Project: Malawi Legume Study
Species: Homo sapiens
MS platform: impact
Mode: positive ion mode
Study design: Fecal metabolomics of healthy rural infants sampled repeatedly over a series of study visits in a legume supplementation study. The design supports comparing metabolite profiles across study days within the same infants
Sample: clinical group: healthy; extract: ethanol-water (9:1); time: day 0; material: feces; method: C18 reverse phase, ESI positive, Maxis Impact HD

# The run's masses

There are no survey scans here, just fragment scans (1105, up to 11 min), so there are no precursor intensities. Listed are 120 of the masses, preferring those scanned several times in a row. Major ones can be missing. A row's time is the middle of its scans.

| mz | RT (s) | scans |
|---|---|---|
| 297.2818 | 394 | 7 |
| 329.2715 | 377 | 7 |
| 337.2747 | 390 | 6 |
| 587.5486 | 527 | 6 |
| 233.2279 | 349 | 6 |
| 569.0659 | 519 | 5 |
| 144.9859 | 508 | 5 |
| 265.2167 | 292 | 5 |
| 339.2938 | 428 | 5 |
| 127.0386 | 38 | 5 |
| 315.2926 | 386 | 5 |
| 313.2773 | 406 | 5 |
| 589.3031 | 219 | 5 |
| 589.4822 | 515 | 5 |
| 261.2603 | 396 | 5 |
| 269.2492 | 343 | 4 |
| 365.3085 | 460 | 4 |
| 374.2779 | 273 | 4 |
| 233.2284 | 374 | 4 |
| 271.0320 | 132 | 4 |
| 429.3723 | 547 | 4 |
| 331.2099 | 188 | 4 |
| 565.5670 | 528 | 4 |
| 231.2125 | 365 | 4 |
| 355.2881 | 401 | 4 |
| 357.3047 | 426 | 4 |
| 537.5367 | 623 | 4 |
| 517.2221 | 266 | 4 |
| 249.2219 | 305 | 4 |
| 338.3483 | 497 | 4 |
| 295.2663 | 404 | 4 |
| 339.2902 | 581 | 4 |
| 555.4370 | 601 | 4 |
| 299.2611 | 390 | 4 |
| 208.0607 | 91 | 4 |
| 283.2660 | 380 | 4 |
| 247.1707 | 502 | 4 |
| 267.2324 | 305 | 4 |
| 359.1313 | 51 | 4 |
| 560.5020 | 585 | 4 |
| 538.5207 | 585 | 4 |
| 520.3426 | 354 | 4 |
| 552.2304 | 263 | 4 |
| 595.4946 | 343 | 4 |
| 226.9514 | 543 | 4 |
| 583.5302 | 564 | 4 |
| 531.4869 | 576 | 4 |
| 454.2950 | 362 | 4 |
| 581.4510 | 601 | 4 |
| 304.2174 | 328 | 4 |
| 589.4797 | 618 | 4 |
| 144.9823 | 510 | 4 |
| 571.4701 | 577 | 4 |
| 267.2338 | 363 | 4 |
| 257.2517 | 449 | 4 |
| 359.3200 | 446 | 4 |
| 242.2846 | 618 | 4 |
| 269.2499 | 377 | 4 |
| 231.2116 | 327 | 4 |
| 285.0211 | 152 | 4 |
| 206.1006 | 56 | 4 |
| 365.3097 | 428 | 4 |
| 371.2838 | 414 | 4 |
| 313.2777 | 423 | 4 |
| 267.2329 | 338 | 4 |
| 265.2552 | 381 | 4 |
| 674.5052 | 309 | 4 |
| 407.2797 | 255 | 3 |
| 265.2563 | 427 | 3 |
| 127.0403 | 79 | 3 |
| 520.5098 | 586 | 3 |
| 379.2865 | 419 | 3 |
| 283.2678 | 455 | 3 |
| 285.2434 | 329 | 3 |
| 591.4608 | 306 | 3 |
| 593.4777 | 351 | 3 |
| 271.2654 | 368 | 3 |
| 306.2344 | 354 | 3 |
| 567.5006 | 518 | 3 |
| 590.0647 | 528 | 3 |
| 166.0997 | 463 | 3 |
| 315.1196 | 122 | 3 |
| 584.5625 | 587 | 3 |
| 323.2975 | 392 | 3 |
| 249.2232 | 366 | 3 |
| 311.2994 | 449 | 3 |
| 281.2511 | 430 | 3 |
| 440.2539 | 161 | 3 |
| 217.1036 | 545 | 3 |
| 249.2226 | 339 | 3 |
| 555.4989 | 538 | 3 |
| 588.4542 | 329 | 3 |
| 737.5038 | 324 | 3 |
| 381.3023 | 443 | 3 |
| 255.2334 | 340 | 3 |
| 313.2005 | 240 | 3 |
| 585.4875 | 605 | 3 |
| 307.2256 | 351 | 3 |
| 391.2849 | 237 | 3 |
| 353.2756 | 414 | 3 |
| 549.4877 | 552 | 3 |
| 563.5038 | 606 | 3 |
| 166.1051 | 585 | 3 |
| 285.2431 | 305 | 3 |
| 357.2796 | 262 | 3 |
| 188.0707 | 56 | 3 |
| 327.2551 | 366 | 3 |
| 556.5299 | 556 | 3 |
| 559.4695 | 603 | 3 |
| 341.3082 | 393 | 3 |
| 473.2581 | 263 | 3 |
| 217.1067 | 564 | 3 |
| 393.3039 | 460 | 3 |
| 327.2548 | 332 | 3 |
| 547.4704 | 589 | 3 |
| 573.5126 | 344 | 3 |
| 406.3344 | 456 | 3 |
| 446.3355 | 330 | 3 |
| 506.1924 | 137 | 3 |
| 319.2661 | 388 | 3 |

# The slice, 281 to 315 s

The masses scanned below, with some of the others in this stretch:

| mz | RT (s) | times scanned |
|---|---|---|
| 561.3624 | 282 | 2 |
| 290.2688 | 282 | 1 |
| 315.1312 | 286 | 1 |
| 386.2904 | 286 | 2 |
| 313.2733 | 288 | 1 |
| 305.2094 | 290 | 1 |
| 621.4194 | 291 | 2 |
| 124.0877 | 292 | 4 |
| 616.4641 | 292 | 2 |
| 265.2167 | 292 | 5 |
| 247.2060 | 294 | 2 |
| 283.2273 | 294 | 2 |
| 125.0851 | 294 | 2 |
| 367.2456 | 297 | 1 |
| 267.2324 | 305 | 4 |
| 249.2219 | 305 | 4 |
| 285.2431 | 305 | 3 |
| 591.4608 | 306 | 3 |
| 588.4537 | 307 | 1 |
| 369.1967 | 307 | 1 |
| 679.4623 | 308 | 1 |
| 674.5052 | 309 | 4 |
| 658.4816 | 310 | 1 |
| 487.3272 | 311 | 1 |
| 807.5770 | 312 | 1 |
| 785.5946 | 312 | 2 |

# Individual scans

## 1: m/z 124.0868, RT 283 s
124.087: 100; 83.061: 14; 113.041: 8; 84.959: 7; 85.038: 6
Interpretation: Tentative composition C6H10N3+.

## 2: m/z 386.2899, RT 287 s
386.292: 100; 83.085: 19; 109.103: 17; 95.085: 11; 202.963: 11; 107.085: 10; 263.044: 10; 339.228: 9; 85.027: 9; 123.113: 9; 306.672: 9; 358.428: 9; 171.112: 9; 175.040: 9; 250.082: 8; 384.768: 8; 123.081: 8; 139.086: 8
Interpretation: Tentative composition C21H40NO5+.

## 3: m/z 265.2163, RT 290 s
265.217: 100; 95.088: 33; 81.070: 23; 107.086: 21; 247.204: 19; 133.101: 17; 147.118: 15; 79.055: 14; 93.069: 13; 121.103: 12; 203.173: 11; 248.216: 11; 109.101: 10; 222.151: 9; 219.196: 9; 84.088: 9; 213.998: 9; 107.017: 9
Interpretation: Tentative composition C17H29O2+.

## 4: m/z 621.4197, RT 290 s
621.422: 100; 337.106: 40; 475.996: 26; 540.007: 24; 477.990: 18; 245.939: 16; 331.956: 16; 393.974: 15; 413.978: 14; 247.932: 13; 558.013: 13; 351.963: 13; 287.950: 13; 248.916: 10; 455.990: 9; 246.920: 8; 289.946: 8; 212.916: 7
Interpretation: Composition C30H62NaO11+; not identified further. Another ion of the same compound would help confirm this. Much of the strong signal is not assigned to this ion.

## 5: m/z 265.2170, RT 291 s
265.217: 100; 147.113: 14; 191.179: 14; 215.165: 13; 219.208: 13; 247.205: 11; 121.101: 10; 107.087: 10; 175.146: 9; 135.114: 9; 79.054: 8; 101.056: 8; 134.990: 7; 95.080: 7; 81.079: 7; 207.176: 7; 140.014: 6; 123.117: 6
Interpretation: Tentative composition C17H29O2+.

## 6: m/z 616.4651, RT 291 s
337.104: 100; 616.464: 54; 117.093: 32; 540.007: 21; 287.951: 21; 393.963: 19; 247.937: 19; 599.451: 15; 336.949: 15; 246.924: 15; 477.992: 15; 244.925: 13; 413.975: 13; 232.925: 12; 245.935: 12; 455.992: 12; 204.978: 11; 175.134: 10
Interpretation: Composition C30H66NO11+; not identified further. A better scan would help confirm this. Much of the strong signal is not assigned to this ion.

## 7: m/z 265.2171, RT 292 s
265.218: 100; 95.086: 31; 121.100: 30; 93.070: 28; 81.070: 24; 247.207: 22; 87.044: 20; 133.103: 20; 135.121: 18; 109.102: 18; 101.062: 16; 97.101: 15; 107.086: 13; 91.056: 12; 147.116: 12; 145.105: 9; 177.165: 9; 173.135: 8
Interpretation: Composition C17H29O2+; not identified further.
Assigned peaks: 265.218 C17H29O2+ precursor; 247.207 C17H27O+ loss of H2O; 177.165 C13H21+ loss of C4H8O2; 147.116 C11H15+; 133.103 C10H13+; 121.100 C9H13+; 109.102 C8H13+; 107.086 C8H11+; 101.062 C5H9O2+; 97.101 C7H13+; 95.086 C7H11+; 93.070 C7H9+; 91.056 C7H7+; 87.044 C4H7O2+; 81.070 C6H9+

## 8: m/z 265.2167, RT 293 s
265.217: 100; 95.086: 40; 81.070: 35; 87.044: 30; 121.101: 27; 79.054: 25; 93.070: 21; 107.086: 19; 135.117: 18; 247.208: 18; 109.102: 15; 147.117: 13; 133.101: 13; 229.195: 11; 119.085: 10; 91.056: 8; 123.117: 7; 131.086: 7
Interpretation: Composition C17H29O2+; not identified further.
Assigned peaks: 265.217 C17H29O2+ precursor; 247.208 C17H27O+ loss of H2O; 229.195 C17H25+ loss of 2 H2O; 147.117 C11H15+; 135.117 C10H15+; 133.101 C10H13+; 131.086 C10H11+; 123.117 C9H15+; 121.101 C9H13+; 119.085 C9H11+; 109.102 C8H13+; 107.086 C8H11+; 95.086 C7H11+; 93.070 C7H9+; 91.056 C7H7+; 87.044 C4H7O2+; 81.070 C6H9+; 79.054 C6H7+

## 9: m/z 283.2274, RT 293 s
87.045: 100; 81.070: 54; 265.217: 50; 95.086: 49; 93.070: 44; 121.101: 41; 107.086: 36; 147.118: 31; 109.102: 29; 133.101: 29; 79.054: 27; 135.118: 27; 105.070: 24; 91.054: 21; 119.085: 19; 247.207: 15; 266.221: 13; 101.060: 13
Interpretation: Composition C17H31O3+; not identified further.
Assigned peaks: 265.217 C17H29O2+ loss of H2O; 247.207 C17H27O+ loss of 2 H2O; 147.118 C11H15+; 135.118 C10H15+; 133.101 C10H13+; 121.101 C9H13+; 119.085 C9H11+; 109.102 C8H13+; 107.086 C8H11+; 105.070 C8H9+; 101.060 C5H9O2+; 95.086 C7H11+; 93.070 C7H9+; 91.054 C7H7+; 87.045 C4H7O2+; 81.070 C6H9+; 79.054 C6H7+

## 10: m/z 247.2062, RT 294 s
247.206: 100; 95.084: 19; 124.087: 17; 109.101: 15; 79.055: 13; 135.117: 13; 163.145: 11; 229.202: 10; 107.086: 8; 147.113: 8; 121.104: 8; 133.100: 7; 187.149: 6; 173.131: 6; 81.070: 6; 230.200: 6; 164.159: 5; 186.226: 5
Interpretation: Tentative composition C17H27O+.
Assigned peaks: 247.206 C17H27O+ precursor; 187.149 C14H19+ loss of C3H8O; 135.117 C10H15+; 133.100 C10H13+; 121.104 C9H13+; 109.101 C8H13+; 107.086 C8H11+; 95.084 C7H11+; 81.070 C6H9+; 79.055 C6H7+

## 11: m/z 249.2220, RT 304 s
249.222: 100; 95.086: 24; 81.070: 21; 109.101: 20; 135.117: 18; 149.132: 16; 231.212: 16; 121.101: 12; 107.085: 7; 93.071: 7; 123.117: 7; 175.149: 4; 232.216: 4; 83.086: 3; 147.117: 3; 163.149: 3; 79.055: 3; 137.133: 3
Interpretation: Composition C17H29O+; not identified further.
Assigned peaks: 249.222 C17H29O+ precursor; 231.212 C17H27+ loss of H2O; 175.149 C13H19+ loss of C4H10O; 163.149 C12H19+ loss of C5H10O; 149.132 C11H17+; 147.117 C11H15+; 137.133 C10H17+; 135.117 C10H15+; 123.117 C9H15+; 121.101 C9H13+; 109.101 C8H13+; 107.085 C8H11+; 95.086 C7H11+; 93.071 C7H9+; 83.086 C6H11+; 81.070 C6H9+; 79.055 C6H7+

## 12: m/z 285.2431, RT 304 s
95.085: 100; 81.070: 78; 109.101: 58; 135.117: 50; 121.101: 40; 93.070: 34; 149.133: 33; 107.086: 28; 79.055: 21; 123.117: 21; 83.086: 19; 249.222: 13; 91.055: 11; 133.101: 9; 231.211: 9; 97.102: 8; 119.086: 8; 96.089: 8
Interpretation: Composition C17H33O3+; not identified further.
Assigned peaks: 249.222 C17H29O+ loss of 2 H2O; 231.211 C17H27+ loss of 3 H2O; 149.133 C11H17+; 135.117 C10H15+; 133.101 C10H13+; 123.117 C9H15+; 121.101 C9H13+; 119.086 C9H11+; 109.101 C8H13+; 107.086 C8H11+; 97.102 C7H13+; 95.085 C7H11+; 93.070 C7H9+; 91.055 C7H7+; 83.086 C6H11+; 81.070 C6H9+; 79.055 C6H7+

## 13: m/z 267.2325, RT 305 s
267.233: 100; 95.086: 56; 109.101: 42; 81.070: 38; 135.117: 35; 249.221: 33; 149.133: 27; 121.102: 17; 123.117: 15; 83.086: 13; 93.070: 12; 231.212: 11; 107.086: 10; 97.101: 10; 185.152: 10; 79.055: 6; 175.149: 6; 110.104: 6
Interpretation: Composition C17H31O2+; not identified further.
Assigned peaks: 267.233 C17H31O2+ precursor; 249.221 C17H29O+ loss of H2O; 231.212 C17H27+ loss of 2 H2O; 149.133 C11H17+; 135.117 C10H15+; 123.117 C9H15+; 121.102 C9H13+; 109.101 C8H13+; 107.086 C8H11+; 97.101 C7H13+; 95.086 C7H11+; 93.070 C7H9+; 83.086 C6H11+; 81.070 C6H9+; 79.055 C6H7+

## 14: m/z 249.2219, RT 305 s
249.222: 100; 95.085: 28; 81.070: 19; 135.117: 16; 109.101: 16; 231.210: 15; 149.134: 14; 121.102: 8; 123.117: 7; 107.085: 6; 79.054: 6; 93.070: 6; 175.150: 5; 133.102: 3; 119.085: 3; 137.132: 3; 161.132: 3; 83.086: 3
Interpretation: Composition C17H29O+; not identified further.
Assigned peaks: 249.222 C17H29O+ precursor; 231.210 C17H27+ loss of H2O; 175.150 C13H19+ loss of C4H10O; 161.132 C12H17+ loss of C5H12O; 149.134 C11H17+; 137.132 C10H17+; 135.117 C10H15+; 133.102 C10H13+; 123.117 C9H15+; 121.102 C9H13+; 119.085 C9H11+; 109.101 C8H13+; 107.085 C8H11+; 95.085 C7H11+; 93.070 C7H9+; 83.086 C6H11+; 81.070 C6H9+; 79.054 C6H7+

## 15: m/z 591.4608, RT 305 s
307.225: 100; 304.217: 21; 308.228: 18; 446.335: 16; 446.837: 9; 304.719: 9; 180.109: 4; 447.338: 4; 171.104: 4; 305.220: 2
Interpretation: Tentative composition C34H64NaO6+. A better scan would help confirm this.
Assigned peaks: 307.225 C17H32NaO3+

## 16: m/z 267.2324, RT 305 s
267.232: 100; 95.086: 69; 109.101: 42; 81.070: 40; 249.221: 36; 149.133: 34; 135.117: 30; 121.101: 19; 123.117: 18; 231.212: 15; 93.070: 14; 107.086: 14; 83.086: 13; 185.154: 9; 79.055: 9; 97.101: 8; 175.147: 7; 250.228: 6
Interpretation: Composition C17H31O2+; not identified further.
Assigned peaks: 267.232 C17H31O2+ precursor; 249.221 C17H29O+ loss of H2O; 231.212 C17H27+ loss of 2 H2O; 185.154 C11H21O2+ loss of C6H10; 149.133 C11H17+; 135.117 C10H15+; 123.117 C9H15+; 121.101 C9H13+; 109.101 C8H13+; 107.086 C8H11+; 97.101 C7H13+; 95.086 C7H11+; 93.070 C7H9+; 83.086 C6H11+; 81.070 C6H9+; 79.055 C6H7+

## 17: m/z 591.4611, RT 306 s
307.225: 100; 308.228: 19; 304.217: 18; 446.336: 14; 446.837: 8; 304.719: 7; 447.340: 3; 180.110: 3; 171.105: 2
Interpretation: Tentative composition C34H64NaO6+. A better scan would help confirm this.

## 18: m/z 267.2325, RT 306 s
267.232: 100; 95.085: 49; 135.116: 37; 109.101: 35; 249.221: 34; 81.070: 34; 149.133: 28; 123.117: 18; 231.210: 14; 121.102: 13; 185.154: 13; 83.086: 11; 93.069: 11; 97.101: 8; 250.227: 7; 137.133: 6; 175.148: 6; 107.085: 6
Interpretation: Composition C17H31O2+; not identified further.
Assigned peaks: 267.232 C17H31O2+ precursor; 249.221 C17H29O+ loss of H2O; 231.210 C17H27+ loss of 2 H2O; 185.154 C11H21O2+ loss of C6H10; 149.133 C11H17+; 137.133 C10H17+; 135.116 C10H15+; 123.117 C9H15+; 121.102 C9H13+; 109.101 C8H13+; 107.085 C8H11+; 97.101 C7H13+; 95.085 C7H11+; 93.069 C7H9+; 83.086 C6H11+; 81.070 C6H9+

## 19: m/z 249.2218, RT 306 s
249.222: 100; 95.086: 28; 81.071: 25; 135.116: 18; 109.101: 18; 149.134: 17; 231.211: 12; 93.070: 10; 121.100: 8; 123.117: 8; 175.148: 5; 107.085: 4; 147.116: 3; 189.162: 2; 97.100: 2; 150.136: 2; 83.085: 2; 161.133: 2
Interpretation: Tentative composition C17H29O+. A better scan would help confirm this.
Assigned peaks: 249.222 C17H29O+ precursor; 231.211 C17H27+ loss of H2O; 175.148 C13H19+ loss of C4H10O; 161.133 C12H17+ loss of C5H12O; 149.134 C11H17+; 135.116 C10H15+; 123.117 C9H15+; 121.100 C9H13+; 109.101 C8H13+; 107.085 C8H11+; 97.100 C7H13+; 95.086 C7H11+; 93.070 C7H9+; 83.085 C6H11+; 81.071 C6H9+

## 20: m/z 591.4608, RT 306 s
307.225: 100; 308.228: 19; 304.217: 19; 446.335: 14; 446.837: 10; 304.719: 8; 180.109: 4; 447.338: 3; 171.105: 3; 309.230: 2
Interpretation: Tentative composition C34H64NaO6+.

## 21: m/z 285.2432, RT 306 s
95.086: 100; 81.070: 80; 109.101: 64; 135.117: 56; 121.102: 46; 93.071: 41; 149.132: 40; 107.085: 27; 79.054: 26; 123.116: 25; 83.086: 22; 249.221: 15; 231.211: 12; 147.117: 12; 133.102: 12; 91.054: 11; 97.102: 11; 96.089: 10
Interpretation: Composition C17H33O3+; not identified further.
Assigned peaks: 249.221 C17H29O+ loss of 2 H2O; 231.211 C17H27+ loss of 3 H2O; 149.132 C11H17+; 147.117 C11H15+; 135.117 C10H15+; 133.102 C10H13+; 123.116 C9H15+; 121.102 C9H13+; 109.101 C8H13+; 107.085 C8H11+; 97.102 C7H13+; 95.086 C7H11+; 93.071 C7H9+; 91.054 C7H7+; 83.086 C6H11+; 81.070 C6H9+; 79.054 C6H7+

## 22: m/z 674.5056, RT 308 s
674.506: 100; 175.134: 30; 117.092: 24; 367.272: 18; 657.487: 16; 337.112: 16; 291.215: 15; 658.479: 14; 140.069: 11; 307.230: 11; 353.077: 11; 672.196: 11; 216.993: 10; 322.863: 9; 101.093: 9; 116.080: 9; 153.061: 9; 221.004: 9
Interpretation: Tentative composition C33H72NO12+. A better scan would help confirm this.

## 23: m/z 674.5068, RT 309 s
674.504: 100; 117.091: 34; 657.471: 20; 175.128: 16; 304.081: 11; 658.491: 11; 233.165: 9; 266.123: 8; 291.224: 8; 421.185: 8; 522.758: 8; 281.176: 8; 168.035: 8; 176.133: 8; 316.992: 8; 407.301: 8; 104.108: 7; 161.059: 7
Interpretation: Tentative composition C33H72NO12+. A better scan would help confirm this.

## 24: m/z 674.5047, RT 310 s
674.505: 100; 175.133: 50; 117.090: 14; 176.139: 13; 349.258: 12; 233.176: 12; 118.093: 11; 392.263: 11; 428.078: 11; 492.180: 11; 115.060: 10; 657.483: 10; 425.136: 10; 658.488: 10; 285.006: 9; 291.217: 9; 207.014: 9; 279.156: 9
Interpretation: Tentative composition C33H72NO12+. A better scan would help confirm this.

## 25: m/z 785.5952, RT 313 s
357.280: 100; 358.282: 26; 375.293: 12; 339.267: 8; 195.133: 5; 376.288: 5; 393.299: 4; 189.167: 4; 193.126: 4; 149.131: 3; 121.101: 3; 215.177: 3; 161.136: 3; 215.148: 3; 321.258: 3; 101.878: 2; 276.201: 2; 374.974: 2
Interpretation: Composition C48H81O8+; not identified further.
Assigned peaks: 375.293 C24H39O3+; 357.280 C24H37O2+; 339.267 C24H35O+

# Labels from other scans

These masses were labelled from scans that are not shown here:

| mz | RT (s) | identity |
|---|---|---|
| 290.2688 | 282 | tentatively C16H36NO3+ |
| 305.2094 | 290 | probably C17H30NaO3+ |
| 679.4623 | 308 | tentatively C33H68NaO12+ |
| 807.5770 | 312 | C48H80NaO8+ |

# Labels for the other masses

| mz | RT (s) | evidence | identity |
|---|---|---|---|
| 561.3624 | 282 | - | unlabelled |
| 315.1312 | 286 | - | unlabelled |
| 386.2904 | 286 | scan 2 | tentatively C21H40NO5+ |
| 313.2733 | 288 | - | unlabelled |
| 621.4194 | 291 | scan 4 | probably C30H62NaO11+ (the spectrum may be mixed) |
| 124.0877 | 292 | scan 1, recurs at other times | tentatively C6H10N3+ (perhaps background, or a peak's tail) |
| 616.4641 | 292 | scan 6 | probably C30H66NO11+ (the spectrum may be mixed) |
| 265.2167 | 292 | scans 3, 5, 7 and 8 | tentatively C17H29O2+ |
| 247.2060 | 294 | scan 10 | tentatively C17H27O+ |
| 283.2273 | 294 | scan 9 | C17H31O3+ |
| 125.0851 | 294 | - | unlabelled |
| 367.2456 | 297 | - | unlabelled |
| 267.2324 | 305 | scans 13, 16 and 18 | C17H31O2+ |
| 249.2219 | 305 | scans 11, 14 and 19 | C17H29O+ |
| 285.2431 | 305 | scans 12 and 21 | C17H33O3+ |
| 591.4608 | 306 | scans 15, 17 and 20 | tentatively C34H64NaO6+ |
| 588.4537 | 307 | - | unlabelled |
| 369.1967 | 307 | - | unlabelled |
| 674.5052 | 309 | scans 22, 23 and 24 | tentatively C33H72NO12+ |
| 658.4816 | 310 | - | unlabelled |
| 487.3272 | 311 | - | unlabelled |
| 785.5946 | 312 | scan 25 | C48H81O8+ |